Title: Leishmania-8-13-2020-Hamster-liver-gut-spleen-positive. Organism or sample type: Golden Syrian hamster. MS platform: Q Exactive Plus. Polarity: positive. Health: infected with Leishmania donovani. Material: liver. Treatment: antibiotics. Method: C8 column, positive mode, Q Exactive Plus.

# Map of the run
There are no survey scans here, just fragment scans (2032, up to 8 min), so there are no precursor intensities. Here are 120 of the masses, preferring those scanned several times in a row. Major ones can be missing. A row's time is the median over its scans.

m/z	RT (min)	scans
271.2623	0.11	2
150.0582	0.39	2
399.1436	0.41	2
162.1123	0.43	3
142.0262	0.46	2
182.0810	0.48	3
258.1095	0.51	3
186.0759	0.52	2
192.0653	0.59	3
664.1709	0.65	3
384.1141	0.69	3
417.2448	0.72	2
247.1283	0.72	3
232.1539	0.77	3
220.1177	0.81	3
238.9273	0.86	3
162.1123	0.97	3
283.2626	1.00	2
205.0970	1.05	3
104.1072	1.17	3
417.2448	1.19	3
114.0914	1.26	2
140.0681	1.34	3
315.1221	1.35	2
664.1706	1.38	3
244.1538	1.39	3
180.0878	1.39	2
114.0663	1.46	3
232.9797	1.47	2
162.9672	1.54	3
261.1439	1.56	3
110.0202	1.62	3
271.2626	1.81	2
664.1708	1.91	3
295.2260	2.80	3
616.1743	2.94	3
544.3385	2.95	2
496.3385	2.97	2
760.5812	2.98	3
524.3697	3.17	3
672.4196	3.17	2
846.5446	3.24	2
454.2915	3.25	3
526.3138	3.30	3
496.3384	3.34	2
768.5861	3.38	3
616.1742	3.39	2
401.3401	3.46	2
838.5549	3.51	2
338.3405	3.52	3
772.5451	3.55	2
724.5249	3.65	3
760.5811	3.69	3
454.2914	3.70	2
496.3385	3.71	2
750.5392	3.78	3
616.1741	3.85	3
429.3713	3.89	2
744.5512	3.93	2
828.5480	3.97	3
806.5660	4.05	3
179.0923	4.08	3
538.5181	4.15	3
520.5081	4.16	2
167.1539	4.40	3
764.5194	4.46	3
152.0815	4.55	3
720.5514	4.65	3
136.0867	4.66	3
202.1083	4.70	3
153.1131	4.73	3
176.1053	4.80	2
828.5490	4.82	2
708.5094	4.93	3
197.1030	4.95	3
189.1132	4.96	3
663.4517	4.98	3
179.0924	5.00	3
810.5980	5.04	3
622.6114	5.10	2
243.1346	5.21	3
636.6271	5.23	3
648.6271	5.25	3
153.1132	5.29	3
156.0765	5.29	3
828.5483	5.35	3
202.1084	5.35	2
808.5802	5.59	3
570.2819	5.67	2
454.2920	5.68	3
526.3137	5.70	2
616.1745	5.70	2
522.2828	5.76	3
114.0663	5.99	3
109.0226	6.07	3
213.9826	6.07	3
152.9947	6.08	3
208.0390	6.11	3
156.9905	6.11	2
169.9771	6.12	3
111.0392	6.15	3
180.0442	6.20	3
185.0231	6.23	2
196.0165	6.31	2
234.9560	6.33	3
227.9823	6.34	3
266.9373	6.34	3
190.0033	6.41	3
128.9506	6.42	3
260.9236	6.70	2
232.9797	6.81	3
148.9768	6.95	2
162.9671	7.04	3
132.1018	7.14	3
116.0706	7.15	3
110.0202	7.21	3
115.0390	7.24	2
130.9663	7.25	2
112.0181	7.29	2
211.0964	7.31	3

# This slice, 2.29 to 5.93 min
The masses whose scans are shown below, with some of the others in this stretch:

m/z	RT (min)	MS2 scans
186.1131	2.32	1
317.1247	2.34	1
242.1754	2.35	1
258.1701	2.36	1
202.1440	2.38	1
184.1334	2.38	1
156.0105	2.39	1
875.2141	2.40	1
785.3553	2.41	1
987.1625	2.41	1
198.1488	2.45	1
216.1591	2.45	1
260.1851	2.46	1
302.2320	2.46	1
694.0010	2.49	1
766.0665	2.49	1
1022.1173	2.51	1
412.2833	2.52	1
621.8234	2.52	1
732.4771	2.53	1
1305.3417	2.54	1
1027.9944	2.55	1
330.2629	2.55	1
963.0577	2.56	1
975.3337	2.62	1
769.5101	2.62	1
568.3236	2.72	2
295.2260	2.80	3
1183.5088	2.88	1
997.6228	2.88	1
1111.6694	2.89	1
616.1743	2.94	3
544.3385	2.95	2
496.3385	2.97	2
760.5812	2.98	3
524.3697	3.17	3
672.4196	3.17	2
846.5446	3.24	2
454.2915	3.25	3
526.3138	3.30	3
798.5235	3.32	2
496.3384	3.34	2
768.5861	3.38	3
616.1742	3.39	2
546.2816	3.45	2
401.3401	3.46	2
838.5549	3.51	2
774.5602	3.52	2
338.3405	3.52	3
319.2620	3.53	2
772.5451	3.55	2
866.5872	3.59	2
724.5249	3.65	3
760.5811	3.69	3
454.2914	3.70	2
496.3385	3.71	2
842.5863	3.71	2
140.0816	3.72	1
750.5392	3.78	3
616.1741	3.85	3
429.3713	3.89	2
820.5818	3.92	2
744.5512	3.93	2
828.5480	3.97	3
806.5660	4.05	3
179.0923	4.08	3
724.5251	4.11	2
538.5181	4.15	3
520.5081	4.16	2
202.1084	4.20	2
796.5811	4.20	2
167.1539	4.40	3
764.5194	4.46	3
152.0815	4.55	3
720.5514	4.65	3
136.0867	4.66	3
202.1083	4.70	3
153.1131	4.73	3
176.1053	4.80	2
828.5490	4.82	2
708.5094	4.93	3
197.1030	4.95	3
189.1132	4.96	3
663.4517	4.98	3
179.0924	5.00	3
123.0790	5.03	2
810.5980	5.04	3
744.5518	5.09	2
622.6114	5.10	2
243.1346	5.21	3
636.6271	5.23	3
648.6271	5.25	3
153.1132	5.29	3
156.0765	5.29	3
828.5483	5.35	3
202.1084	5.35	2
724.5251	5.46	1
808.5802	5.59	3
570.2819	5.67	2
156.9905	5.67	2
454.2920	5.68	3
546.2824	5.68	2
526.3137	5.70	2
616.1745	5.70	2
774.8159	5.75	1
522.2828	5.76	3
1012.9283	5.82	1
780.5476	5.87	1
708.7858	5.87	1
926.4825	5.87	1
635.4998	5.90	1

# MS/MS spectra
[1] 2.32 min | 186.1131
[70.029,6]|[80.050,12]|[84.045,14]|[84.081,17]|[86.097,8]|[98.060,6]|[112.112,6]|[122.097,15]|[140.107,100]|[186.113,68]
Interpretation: Ion formula C9H16NO3+; adduct and structure open. Likely class: Carboxylic acids and derivatives.
Fragment ions: 70.029: C3H4NO+ (loss of C6H12O2) | 80.050: C5H6N+ (loss of C4H10O3) | 84.045: C4H6NO+ (loss of C5H10O2) | 84.081: C5H10N+ (loss of C4H6O3) | 86.097: C5H12N+ (loss of C4H4O3) | 98.060: C5H8NO+ (loss of C4H8O2) | 112.112: C7H14N+ (loss of C2H2O3) | 122.097: C8H12N+ (loss of CH2O2 + H2O) | 140.107: C8H14NO+ (loss of CH2O2) | 186.113: C9H16NO3+ precursor

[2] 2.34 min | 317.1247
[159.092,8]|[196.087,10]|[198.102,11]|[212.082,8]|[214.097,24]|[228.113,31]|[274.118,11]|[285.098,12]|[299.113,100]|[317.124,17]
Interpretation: C15H17N4O4+; most likely C15H16N4O4 as [M+H]+. No structure assigned. Likely class: Pteridines and derivatives.
Fragment ions: 159.092: C10H11N2+ (loss of C5H6N2O4) | 196.087: C12H10N3+ (loss of C3H7NO4) | 198.102: C12H12N3+ (loss of C3H5NO4) | 212.082: C12H10N3O+ (loss of C3H7NO3) | 214.097: C12H12N3O+ (loss of C3H5NO3) | 228.113: C13H14N3O+ (loss of C2H3NO3) | 274.118: C14H16N3O3+ (loss of HNCO) | 285.098: C14H13N4O3+ (loss of CH4O) | 299.113: C15H15N4O3+ (loss of H2O) | 317.124: C15H17N4O4+ precursor

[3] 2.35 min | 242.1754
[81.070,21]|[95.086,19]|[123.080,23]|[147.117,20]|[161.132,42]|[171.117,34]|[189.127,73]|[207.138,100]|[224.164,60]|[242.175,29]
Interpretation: Ion formula C13H24NO3+; adduct and structure open.
Fragment ions: 81.070: C6H9+ (loss of C7H15NO3) | 95.086: C7H11+ (loss of C6H13NO3) | 123.080: C8H11O+ (loss of C5H13NO2) | 147.117: C11H15+ | 161.132: C12H17+ | 171.117: C13H15+ | 189.127: C13H17O+ (loss of 2 H2O + NH3) | 207.138: C13H19O2+ (loss of H2O + NH3) | 224.164: C13H22NO2+ (loss of H2O) | 242.175: C13H24NO3+ precursor

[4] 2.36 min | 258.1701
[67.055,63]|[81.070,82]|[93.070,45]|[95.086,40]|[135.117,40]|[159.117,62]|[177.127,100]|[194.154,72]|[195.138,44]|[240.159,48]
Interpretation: Ion formula C13H24NO4+; adduct and structure open.
Fragment ions: 67.055: C5H7+ (loss of C8H17NO4) | 81.070: C6H9+ (loss of C7H15NO4) | 93.070: C7H9+ (loss of C6H15NO4) | 95.086: C7H11+ (loss of C6H13NO4) | 135.117: C10H15+ (loss of C3H9NO4) | 159.117: C12H15+ | 177.127: C12H17O+ | 194.154: C12H20NO+ (loss of CH2O2 + H2O) | 195.138: C12H19O2+ (loss of CH5NO2) | 240.159: C13H22NO3+ (loss of H2O)

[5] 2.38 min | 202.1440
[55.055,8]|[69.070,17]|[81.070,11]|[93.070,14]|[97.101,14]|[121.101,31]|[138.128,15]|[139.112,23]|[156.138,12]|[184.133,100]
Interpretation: [M+H]+ of C10H19NO3; best candidate, uncertain: 10-amino-10-oxodecanoic acid, NC(=O)CCCCCCCCC(=O)O. Likely class: Fatty Acyls.
Fragment ions: 55.055: C4H7+ (loss of C6H13NO3) | 69.070: C5H9+ (loss of C5H11NO3) | 81.070: C6H9+ (loss of C4H11NO3) | 93.070: C7H9+ | 97.101: C7H13+ (loss of C3H7NO3) | 121.101: C9H13+ | 138.128: C9H16N+ (loss of CH2O2 + H2O) | 139.112: C9H15O+ (loss of CH5NO2) | 156.138: C9H18NO+ (loss of CH2O2) | 184.133: C10H18NO2+ (loss of H2O)
Structure candidates for C10H19NO3 [M+H]+, most likely first: 0.61 10-amino-10-oxodecanoic acid, NC(=O)CCCCCCCCC(=O)O | 0.08 8-amino-3,6-dimethyl-8-oxooctanoic acid, CC(CCC(C)CC(=O)O)CC(N)=O | 0.31 something else

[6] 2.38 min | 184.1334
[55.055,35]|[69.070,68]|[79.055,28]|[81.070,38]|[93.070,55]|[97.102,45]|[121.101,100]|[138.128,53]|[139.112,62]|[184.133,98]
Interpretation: Elutes with scan 5, and together they fit one molecule, C10H19NO3, as [M+H]+ there and [M+H-H2O]+ here. So this ion is probably C10H18NO2+.
Fragment ions: 55.055: C4H7+ (loss of C6H11NO2) | 69.070: C5H9+ (loss of C5H9NO2) | 79.055: C6H7+ (loss of C4H11NO2) | 81.070: C6H9+ (loss of C4H9NO2) | 93.070: C7H9+ (loss of C3H9NO2) | 97.102: C7H13+ (loss of C3H5NO2) | 121.101: C9H13+ (loss of CH5NO2) | 138.128: C9H16N+ (loss of CH2O2) | 139.112: C9H15O+ (loss of CH3NO) | 184.133: C10H18NO2+ precursor

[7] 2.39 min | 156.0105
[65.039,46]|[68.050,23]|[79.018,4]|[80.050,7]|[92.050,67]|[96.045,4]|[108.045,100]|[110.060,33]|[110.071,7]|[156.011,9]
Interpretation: Ion formula C6H6NO2S+; adduct and structure open. Likely class: Benzene and substituted derivatives.
Fragment ions: 65.039: C5H5+ (loss of CHNO2S) | 68.050: C4H6N+ (loss of C2O2S) | 80.050: C5H6N+ (loss of CO2S) | 92.050: C6H6N+ (loss of O2S) | 108.045: C6H6NO+ (loss of OS) | 156.011: C6H6NO2S+ precursor

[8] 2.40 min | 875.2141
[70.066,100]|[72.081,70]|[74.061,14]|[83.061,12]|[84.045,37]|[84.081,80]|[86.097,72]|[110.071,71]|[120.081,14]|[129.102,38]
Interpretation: Fragments with one fitting formula: 120.081 C8H10N+, 110.071 C5H8N3+, 86.097 C5H12N+, 84.081 C5H10N+, 84.045 C4H6NO+, 83.061 C4H7N2+, 74.061 C3H8NO+, 72.081 C4H10N+, 70.066 C4H8N+. Formula: undetermined. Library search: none.

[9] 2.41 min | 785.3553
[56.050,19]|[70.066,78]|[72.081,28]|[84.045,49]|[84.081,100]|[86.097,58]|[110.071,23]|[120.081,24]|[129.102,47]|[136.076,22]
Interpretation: Fragments with one fitting formula: 120.081 C8H10N+, 110.071 C5H8N3+, 86.097 C5H12N+, 84.081 C5H10N+, 84.045 C4H6NO+, 72.081 C4H10N+, 70.066 C4H8N+, 56.050 C3H6N+. Formula: undetermined. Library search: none.

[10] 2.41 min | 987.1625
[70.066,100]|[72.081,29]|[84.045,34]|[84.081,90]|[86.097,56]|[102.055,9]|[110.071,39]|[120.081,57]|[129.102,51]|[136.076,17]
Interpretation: Fragments with one fitting formula: 120.081 C8H10N+, 110.071 C5H8N3+, 102.055 C4H8NO2+, 86.097 C5H12N+, 84.081 C5H10N+, 84.045 C4H6NO+, 72.081 C4H10N+, 70.066 C4H8N+. Formula: undetermined. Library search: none.

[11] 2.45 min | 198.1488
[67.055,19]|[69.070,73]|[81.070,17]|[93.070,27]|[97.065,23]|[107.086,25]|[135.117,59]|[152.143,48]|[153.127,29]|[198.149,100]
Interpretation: Ion formula C11H20NO2+; adduct and structure open.
Fragment ions: 67.055: C5H7+ (loss of C6H13NO2) | 69.070: C5H9+ (loss of C6H11NO2) | 81.070: C6H9+ (loss of C5H11NO2) | 93.070: C7H9+ (loss of C4H11NO2) | 97.065: C6H9O+ (loss of C5H11NO) | 107.086: C8H11+ (loss of C3H9NO2) | 135.117: C10H15+ (loss of CH5NO2) | 152.143: C10H18N+ (loss of CH2O2) | 153.127: C10H17O+ (loss of CH3NO) | 198.149: C11H20NO2+ precursor

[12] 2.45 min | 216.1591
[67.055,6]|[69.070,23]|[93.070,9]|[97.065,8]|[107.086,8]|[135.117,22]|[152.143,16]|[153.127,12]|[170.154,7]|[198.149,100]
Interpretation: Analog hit: a known compound | CCCC(C)CC(CN)CC(=O)O | [M+H]+ | delta +27.9949 | +CO. So [M+H]+ of C11H21NO3. Treat the relationship as a lead only.
Fragment ions: 67.055: C5H7+ (loss of C6H15NO3) | 69.070: C5H9+ (loss of C6H13NO3) | 93.070: C7H9+ | 97.065: C6H9O+ (loss of C5H13NO2) | 107.086: C8H11+ | 135.117: C10H15+ | 152.143: C10H18N+ (loss of CH2O2 + H2O) | 153.127: C10H17O+ (loss of CH5NO2) | 170.154: C10H20NO+ (loss of CH2O2) | 198.149: C11H20NO2+ (loss of H2O)

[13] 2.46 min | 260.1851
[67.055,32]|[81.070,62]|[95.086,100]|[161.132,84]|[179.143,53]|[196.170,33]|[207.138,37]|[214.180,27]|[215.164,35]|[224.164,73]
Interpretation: Ion formula C13H26NO4+; adduct and structure open.
Fragment ions: 67.055: C5H7+ (loss of C8H19NO4) | 81.070: C6H9+ (loss of C7H17NO4) | 95.086: C7H11+ (loss of C6H15NO4) | 161.132: C12H17+ | 179.143: C12H19O+ | 196.170: C12H22NO+ (loss of CH2O2 + H2O) | 207.138: C13H19O2+ (loss of 2 H2O + NH3) | 214.180: C12H24NO2+ (loss of CH2O2) | 215.164: C12H23O3+ (loss of CH3NO) | 224.164: C13H22NO2+ (loss of 2 H2O)

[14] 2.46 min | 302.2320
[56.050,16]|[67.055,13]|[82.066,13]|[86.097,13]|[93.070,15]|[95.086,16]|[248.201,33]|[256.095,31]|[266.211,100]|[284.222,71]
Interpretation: Ion formula C16H32NO4+; adduct and structure open.
Fragment ions: 56.050: C3H6N+ | 67.055: C5H7+ | 82.066: C5H8N+ | 86.097: C5H12N+ | 93.070: C7H9+ | 95.086: C7H11+ | 248.201: C16H26NO+ (loss of 3 H2O) | 266.211: C16H28NO2+ (loss of 2 H2O) | 284.222: C16H30NO3+ (loss of H2O)
Structure candidates for C16H31NO4 [M+H]+, most likely first: 0.11 O=C(O)CCCCCCCCCC1CCC(O)C(CO)N1 (in silico) | 0.89 something else

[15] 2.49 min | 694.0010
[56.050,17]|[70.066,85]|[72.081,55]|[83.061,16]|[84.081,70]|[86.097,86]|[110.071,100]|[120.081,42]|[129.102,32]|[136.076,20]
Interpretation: Fragments with one fitting formula: 120.081 C8H10N+, 110.071 C5H8N3+, 86.097 C5H12N+, 84.081 C5H10N+, 83.061 C4H7N2+, 72.081 C4H10N+, 70.066 C4H8N+, 56.050 C3H6N+. Formula: undetermined. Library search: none.

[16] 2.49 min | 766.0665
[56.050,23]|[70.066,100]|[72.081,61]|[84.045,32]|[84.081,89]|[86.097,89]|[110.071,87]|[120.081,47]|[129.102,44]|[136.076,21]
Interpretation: Fragments with one fitting formula: 120.081 C8H10N+, 110.071 C5H8N3+, 86.097 C5H12N+, 84.081 C5H10N+, 84.045 C4H6NO+, 72.081 C4H10N+, 70.066 C4H8N+, 56.050 C3H6N+. Formula: undetermined. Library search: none.

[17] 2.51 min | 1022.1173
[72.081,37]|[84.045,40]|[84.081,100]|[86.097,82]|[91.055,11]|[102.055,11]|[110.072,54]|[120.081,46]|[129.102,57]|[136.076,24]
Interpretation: Fragments with one fitting formula: 120.081 C8H10N+, 110.072 C5H8N3+, 102.055 C4H8NO2+, 91.055 C7H7+, 86.097 C5H12N+, 84.081 C5H10N+, 84.045 C4H6NO+, 72.081 C4H10N+. Formula: undetermined. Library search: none.

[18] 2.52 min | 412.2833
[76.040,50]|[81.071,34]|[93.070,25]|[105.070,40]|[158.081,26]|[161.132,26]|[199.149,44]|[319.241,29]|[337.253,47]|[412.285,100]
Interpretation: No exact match. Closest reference: Glycoursodeoxycholic acid, CC(CCC(=O)NCC(=O)O)C1CCC2C3C(O)CC4CC(O)CCC4(C)C3CCC12C ([M+H-2H2O]+ 414.3003), shifted by -2.0157 (-H2). That gives C26H38NO3+. Treat the relationship as a lead only.
Fragment ions: 76.040: C2H6NO2+ | 81.071: C6H9+ | 93.070: C7H9+ | 105.070: C8H9+ | 158.081: C7H12NO3+ | 161.132: C12H17+ | 199.149: C15H19+ | 337.253: C24H33O+ (loss of C2H5NO2) | 412.285: C26H38NO3+ precursor

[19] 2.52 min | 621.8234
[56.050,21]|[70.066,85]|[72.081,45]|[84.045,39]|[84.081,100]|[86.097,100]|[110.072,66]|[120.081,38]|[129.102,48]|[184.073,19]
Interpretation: Fragments with one fitting formula: 120.081 C8H10N+, 110.072 C5H8N3+, 86.097 C5H12N+, 84.081 C5H10N+, 84.045 C4H6NO+, 72.081 C4H10N+, 70.066 C4H8N+, 56.050 C3H6N+. Formula: undetermined. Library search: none.

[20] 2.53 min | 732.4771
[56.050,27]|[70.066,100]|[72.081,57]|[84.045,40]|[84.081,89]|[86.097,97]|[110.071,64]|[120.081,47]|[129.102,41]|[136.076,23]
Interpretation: Fragments with one fitting formula: 120.081 C8H10N+, 110.071 C5H8N3+, 86.097 C5H12N+, 84.081 C5H10N+, 84.045 C4H6NO+, 72.081 C4H10N+, 70.066 C4H8N+, 56.050 C3H6N+. Ranked ion formulas (unconfirmed): C40H66N3O9+, score 0.13. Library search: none.

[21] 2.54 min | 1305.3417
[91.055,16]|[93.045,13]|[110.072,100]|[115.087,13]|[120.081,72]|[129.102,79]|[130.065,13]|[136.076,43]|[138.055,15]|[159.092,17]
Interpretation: Tentatively devancoaminyl vancomycin, CNC(CC(C)C)C(=O)NC1C(=O)NC(CC(N)=O)C(=O)NC2C(=O)NC3C(=O)NC(C(=O)NC(C(=O)O)c4cc(O)cc(O)c4-c4cc3ccc4O)C(O)c3ccc(c(Cl)c3)Oc3cc2cc(c3OC2OC(CO)C(O)C(O)C2O)Oc2ccc(cc2Cl)C1O or a related isomer (C59H62Cl2N8O22, [M+H]+).
Fragment ions: 91.055: C7H7+ | 93.045: C5H5N2+ | 110.072: C5H8N3+ | 115.087: C5H11N2O+ | 120.081: C8H10N+ | 129.102: C6H13N2O+ | 130.065: C9H8N+ | 136.076: C8H10NO+ | 159.092: C10H11N2+

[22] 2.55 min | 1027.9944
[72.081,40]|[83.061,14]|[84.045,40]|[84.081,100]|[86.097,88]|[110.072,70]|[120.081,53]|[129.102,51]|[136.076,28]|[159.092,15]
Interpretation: Fragments with one fitting formula: 159.092 C10H11N2+, 120.081 C8H10N+, 110.072 C5H8N3+, 86.097 C5H12N+, 84.081 C5H10N+, 84.045 C4H6NO+, 83.061 C4H7N2+, 72.081 C4H10N+. Formula: undetermined. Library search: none.

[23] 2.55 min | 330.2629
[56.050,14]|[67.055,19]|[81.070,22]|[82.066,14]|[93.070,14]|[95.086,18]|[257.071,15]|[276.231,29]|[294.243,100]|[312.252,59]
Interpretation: C18H36NO4+; most likely C18H35NO4 as [M+H]+. No structure assigned.
Fragment ions: 56.050: C3H6N+ | 67.055: C5H7+ | 81.070: C6H9+ | 82.066: C5H8N+ | 93.070: C7H9+ | 95.086: C7H11+ | 276.231: C18H30NO+ (loss of 3 H2O) | 294.243: C18H32NO2+ (loss of 2 H2O) | 312.252: C18H34NO3+ (loss of H2O)

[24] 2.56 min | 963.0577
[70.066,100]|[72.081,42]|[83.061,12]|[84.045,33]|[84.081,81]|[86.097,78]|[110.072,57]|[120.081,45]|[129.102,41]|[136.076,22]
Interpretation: Fragments with one fitting formula: 120.081 C8H10N+, 86.097 C5H12N+, 84.081 C5H10N+, 84.045 C4H6NO+, 83.061 C4H7N2+, 72.081 C4H10N+, 70.066 C4H8N+. Formula: undetermined. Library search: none.

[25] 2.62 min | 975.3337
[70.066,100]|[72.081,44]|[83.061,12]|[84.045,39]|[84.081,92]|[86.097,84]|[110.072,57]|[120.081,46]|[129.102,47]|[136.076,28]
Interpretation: Fragments with one fitting formula: 120.081 C8H10N+, 110.072 C5H8N3+, 86.097 C5H12N+, 84.081 C5H10N+, 84.045 C4H6NO+, 83.061 C4H7N2+, 72.081 C4H10N+, 70.066 C4H8N+. Formula: undetermined. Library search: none.

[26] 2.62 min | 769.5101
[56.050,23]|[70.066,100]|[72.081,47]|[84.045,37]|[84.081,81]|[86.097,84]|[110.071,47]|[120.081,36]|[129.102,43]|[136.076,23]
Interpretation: Fragments with one fitting formula: 120.081 C8H10N+, 110.071 C5H8N3+, 86.097 C5H12N+, 84.081 C5H10N+, 84.045 C4H6NO+, 72.081 C4H10N+, 70.066 C4H8N+, 56.050 C3H6N+. Formula: undetermined. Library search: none.

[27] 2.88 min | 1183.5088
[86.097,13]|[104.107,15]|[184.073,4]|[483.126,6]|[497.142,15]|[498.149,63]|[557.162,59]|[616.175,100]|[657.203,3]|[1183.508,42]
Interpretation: Fragments with one fitting formula: 104.107 C5H14NO+, 86.097 C5H12N+. Formula: undetermined. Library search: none.

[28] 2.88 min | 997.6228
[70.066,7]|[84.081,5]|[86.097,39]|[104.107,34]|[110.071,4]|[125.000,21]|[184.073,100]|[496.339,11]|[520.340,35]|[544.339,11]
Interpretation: Fragments with one fitting formula: 104.107 C5H14NO+, 86.097 C5H12N+, 84.081 C5H10N+, 70.066 C4H8N+. Formula: undetermined. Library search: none.

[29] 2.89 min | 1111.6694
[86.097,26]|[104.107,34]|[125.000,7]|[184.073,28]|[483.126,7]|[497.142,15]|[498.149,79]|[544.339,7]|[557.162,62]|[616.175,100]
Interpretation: Fragments with one fitting formula: 104.107 C5H14NO+, 86.097 C5H12N+. Formula: undetermined. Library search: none.

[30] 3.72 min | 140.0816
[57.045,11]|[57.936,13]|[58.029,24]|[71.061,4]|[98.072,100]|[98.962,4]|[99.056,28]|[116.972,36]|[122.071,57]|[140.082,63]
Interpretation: C6H10N3O+; most likely C6H9N3O as [M+H]+. No structure assigned.
Fragment ions: 57.045: C2H5N2+ (loss of C4H5NO) | 58.029: C2H4NO+ (loss of C4H6N2) | 71.061: C3H7N2+ (loss of C3H3NO) | 98.072: C4H8N3+ (loss of C2H2O) | 99.056: C4H7N2O+ (loss of C2H3N) | 122.071: C6H8N3+ (loss of H2O) | 140.082: C6H10N3O+ precursor

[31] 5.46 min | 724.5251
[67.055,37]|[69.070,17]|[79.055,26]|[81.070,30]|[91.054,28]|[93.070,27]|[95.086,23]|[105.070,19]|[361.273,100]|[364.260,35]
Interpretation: Ion formula C41H75NO7P+; adduct and structure open. Likely class: Glycerophospholipids.
Fragment ions: 67.055: C5H7+ | 69.070: C5H9+ | 79.055: C6H7+ | 81.070: C6H9+ | 91.054: C7H7+ | 93.070: C7H9+ | 95.086: C7H11+ | 105.070: C8H9+ | 364.260: C22H36O4+•

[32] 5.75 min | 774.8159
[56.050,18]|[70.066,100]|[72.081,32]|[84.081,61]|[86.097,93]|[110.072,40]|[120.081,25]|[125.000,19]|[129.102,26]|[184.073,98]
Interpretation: Fragments with one fitting formula: 120.081 C8H10N+, 110.072 C5H8N3+, 86.097 C5H12N+, 84.081 C5H10N+, 72.081 C4H10N+, 70.066 C4H8N+, 56.050 C3H6N+. Formula: undetermined. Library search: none.

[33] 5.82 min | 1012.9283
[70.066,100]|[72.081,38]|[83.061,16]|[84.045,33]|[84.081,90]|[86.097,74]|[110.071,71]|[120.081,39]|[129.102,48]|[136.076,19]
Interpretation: Fragments with one fitting formula: 120.081 C8H10N+, 110.071 C5H8N3+, 86.097 C5H12N+, 84.081 C5H10N+, 84.045 C4H6NO+, 83.061 C4H7N2+, 72.081 C4H10N+, 70.066 C4H8N+. Formula: undetermined. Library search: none.

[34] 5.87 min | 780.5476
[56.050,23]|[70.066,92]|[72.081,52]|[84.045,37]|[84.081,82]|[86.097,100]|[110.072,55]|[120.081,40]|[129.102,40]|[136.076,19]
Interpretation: Tentatively the lipid PC 34:2 (C42H80NO8P, [M+Na]+). A better scan would help confirm this.
Fragment ions: 56.050: C3H6N+ | 70.066: C4H8N+ | 72.081: C4H10N+ | 84.045: C4H6NO+ | 84.081: C5H10N+ | 86.097: C5H12N+ | 120.081: C8H10N+ | 136.076: C8H10NO+

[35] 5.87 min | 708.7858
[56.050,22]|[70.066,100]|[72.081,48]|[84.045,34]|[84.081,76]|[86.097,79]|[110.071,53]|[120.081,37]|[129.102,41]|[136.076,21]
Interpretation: Fragments with one fitting formula: 120.081 C8H10N+, 110.071 C5H8N3+, 86.097 C5H12N+, 84.081 C5H10N+, 84.045 C4H6NO+, 72.081 C4H10N+, 70.066 C4H8N+, 56.050 C3H6N+. Formula: undetermined. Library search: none.

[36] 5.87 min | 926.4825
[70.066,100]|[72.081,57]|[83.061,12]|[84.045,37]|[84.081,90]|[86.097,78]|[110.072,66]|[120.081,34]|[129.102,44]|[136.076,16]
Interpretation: Fragments with one fitting formula: 120.081 C8H10N+, 110.072 C5H8N3+, 86.097 C5H12N+, 84.081 C5H10N+, 84.045 C4H6NO+, 83.061 C4H7N2+, 72.081 C4H10N+, 70.066 C4H8N+. Formula: undetermined. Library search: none.

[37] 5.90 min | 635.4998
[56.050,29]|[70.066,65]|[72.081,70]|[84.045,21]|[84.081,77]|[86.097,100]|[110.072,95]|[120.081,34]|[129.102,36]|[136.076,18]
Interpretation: Fragments with one fitting formula: 120.081 C8H10N+, 110.072 C5H8N3+, 86.097 C5H12N+, 84.081 C5H10N+, 84.045 C4H6NO+, 72.081 C4H10N+, 70.066 C4H8N+, 56.050 C3H6N+. Formula: undetermined. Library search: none.

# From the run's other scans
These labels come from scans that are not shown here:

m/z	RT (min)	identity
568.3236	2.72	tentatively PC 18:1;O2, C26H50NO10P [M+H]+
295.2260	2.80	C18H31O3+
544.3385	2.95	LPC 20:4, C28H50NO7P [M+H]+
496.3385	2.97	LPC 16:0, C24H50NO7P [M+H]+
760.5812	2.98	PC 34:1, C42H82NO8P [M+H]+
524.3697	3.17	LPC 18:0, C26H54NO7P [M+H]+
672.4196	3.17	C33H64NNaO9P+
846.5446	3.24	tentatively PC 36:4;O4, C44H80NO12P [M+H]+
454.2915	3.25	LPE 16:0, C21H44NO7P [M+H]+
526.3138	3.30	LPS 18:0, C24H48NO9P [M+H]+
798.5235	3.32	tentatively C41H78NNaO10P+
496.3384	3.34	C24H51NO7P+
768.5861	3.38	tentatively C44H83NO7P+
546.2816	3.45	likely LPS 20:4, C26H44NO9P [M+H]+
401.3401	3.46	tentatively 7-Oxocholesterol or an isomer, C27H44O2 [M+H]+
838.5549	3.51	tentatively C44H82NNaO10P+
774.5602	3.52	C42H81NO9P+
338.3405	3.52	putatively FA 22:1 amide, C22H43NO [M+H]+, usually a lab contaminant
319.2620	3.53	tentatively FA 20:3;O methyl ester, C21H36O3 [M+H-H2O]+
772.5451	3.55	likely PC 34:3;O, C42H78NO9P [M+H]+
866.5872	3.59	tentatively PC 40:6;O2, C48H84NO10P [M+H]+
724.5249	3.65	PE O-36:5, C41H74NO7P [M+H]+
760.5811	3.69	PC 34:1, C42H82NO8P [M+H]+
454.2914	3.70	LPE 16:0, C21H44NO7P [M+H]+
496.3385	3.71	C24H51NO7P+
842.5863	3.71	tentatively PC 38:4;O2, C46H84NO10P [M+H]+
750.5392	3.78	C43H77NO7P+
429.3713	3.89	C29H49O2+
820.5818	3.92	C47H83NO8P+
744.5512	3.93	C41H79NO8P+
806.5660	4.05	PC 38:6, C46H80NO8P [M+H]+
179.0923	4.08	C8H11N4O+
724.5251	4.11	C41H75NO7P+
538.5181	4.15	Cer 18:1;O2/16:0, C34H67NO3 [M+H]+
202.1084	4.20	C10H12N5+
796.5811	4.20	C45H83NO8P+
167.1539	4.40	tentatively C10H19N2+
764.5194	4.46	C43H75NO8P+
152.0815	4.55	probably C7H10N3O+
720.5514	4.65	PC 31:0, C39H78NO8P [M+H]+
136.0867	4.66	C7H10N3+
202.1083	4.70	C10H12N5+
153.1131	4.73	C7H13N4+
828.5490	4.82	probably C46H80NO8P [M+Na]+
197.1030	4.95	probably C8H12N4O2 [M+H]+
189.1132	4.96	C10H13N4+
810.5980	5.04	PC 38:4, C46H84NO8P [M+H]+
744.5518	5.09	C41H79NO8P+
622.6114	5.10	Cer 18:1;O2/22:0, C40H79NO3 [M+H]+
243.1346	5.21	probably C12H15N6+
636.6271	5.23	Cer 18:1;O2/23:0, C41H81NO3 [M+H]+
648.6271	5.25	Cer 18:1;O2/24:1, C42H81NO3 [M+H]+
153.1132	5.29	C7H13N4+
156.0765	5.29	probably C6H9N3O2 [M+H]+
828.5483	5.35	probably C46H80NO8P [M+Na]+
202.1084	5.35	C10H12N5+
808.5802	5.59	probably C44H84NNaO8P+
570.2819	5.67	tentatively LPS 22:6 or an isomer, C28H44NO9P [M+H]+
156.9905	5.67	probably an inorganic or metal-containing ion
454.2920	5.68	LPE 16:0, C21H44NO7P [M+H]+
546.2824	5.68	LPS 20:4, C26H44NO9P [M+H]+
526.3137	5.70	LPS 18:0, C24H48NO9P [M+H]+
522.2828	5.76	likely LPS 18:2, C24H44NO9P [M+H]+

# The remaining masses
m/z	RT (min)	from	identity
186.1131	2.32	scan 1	C9H16NO3+
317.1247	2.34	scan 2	probably C15H16N4O4 [M+H]+
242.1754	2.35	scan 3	C13H24NO3+
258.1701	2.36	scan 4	C13H24NO4+
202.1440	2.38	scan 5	tentatively 10-amino-10-oxodecanoic acid, C10H19NO3 [M+H]+
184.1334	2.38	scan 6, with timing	probably [M+H-H2O]+ of the molecule that gives 202.1440 (tentatively 10-amino-10-oxodecanoic acid)
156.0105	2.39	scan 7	C6H6NO2S+
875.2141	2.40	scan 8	not assigned
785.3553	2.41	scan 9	not assigned
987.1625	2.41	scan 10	not assigned
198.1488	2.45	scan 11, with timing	probably [M+H-H2O]+ of the molecule that gives 216.1591 (C11H21NO3)
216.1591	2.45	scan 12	probably C11H21NO3 [M+H]+
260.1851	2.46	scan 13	C13H26NO4+
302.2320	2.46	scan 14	C16H32NO4+
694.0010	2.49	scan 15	not assigned
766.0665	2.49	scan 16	not assigned
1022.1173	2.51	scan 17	not assigned
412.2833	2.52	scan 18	C26H38NO3+
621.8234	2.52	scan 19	not assigned
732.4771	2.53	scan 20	not assigned
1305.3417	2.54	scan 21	tentatively devancoaminyl vancomycin or an isomer, C59H62Cl2N8O22 [M+H]+
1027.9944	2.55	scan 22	not assigned
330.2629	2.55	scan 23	probably C18H35NO4 [M+H]+
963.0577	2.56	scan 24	not assigned
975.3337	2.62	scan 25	not assigned
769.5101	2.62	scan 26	not assigned
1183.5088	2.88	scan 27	not assigned
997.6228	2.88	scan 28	not assigned
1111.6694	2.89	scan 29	not assigned
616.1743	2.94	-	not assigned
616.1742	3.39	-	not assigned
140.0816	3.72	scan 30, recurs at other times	probably C6H9N3O [M+H]+ (perhaps background, or a peak's tail)
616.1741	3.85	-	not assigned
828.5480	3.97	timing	probably [M+Na]+ of the molecule that gives 806.5660 (PC 38:6)
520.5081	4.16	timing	probably [M+H-H2O]+ of the molecule that gives 538.5181 (Cer 18:1;O2/16:0)
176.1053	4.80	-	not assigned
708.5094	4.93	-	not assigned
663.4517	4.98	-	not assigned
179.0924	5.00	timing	probably [M+H-H2O]+ of the molecule that gives 197.1030 (C8H12N4O2)
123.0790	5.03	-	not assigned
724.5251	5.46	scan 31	C41H75NO7P+
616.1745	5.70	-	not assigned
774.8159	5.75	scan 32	not assigned
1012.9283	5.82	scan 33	not assigned
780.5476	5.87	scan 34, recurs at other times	tentatively PC 34:2, C42H80NO8P [M+Na]+ (perhaps background, or a peak's tail)
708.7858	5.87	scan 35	not assigned
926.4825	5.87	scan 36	not assigned
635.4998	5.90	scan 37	not assigned

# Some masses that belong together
- At 2.38 min, 2 masses probably come from one molecule, tentatively 10-amino-10-oxodecanoic acid (C10H19NO3): 202.1440 [M+H]+ and 184.1334 [M+H-H2O]+.
- At 2.45 min, 2 masses probably come from one molecule, C11H21NO3: 216.1591 [M+H]+ and 198.1488 [M+H-H2O]+.
- At 4.05 min, 2 masses probably come from one molecule, PC 38:6 (C46H80NO8P): 806.5660 [M+H]+ and 828.5480 [M+Na]+.
- At 4.15 min, 2 masses probably come from one molecule, Cer 18:1;O2/16:0 (C34H67NO3): 538.5181 [M+H]+ and 520.5081 [M+H-H2O]+.
- At 4.95 min, 2 masses probably come from one molecule, C8H12N4O2: 197.1030 [M+H]+ and 179.0924 [M+H-H2O]+.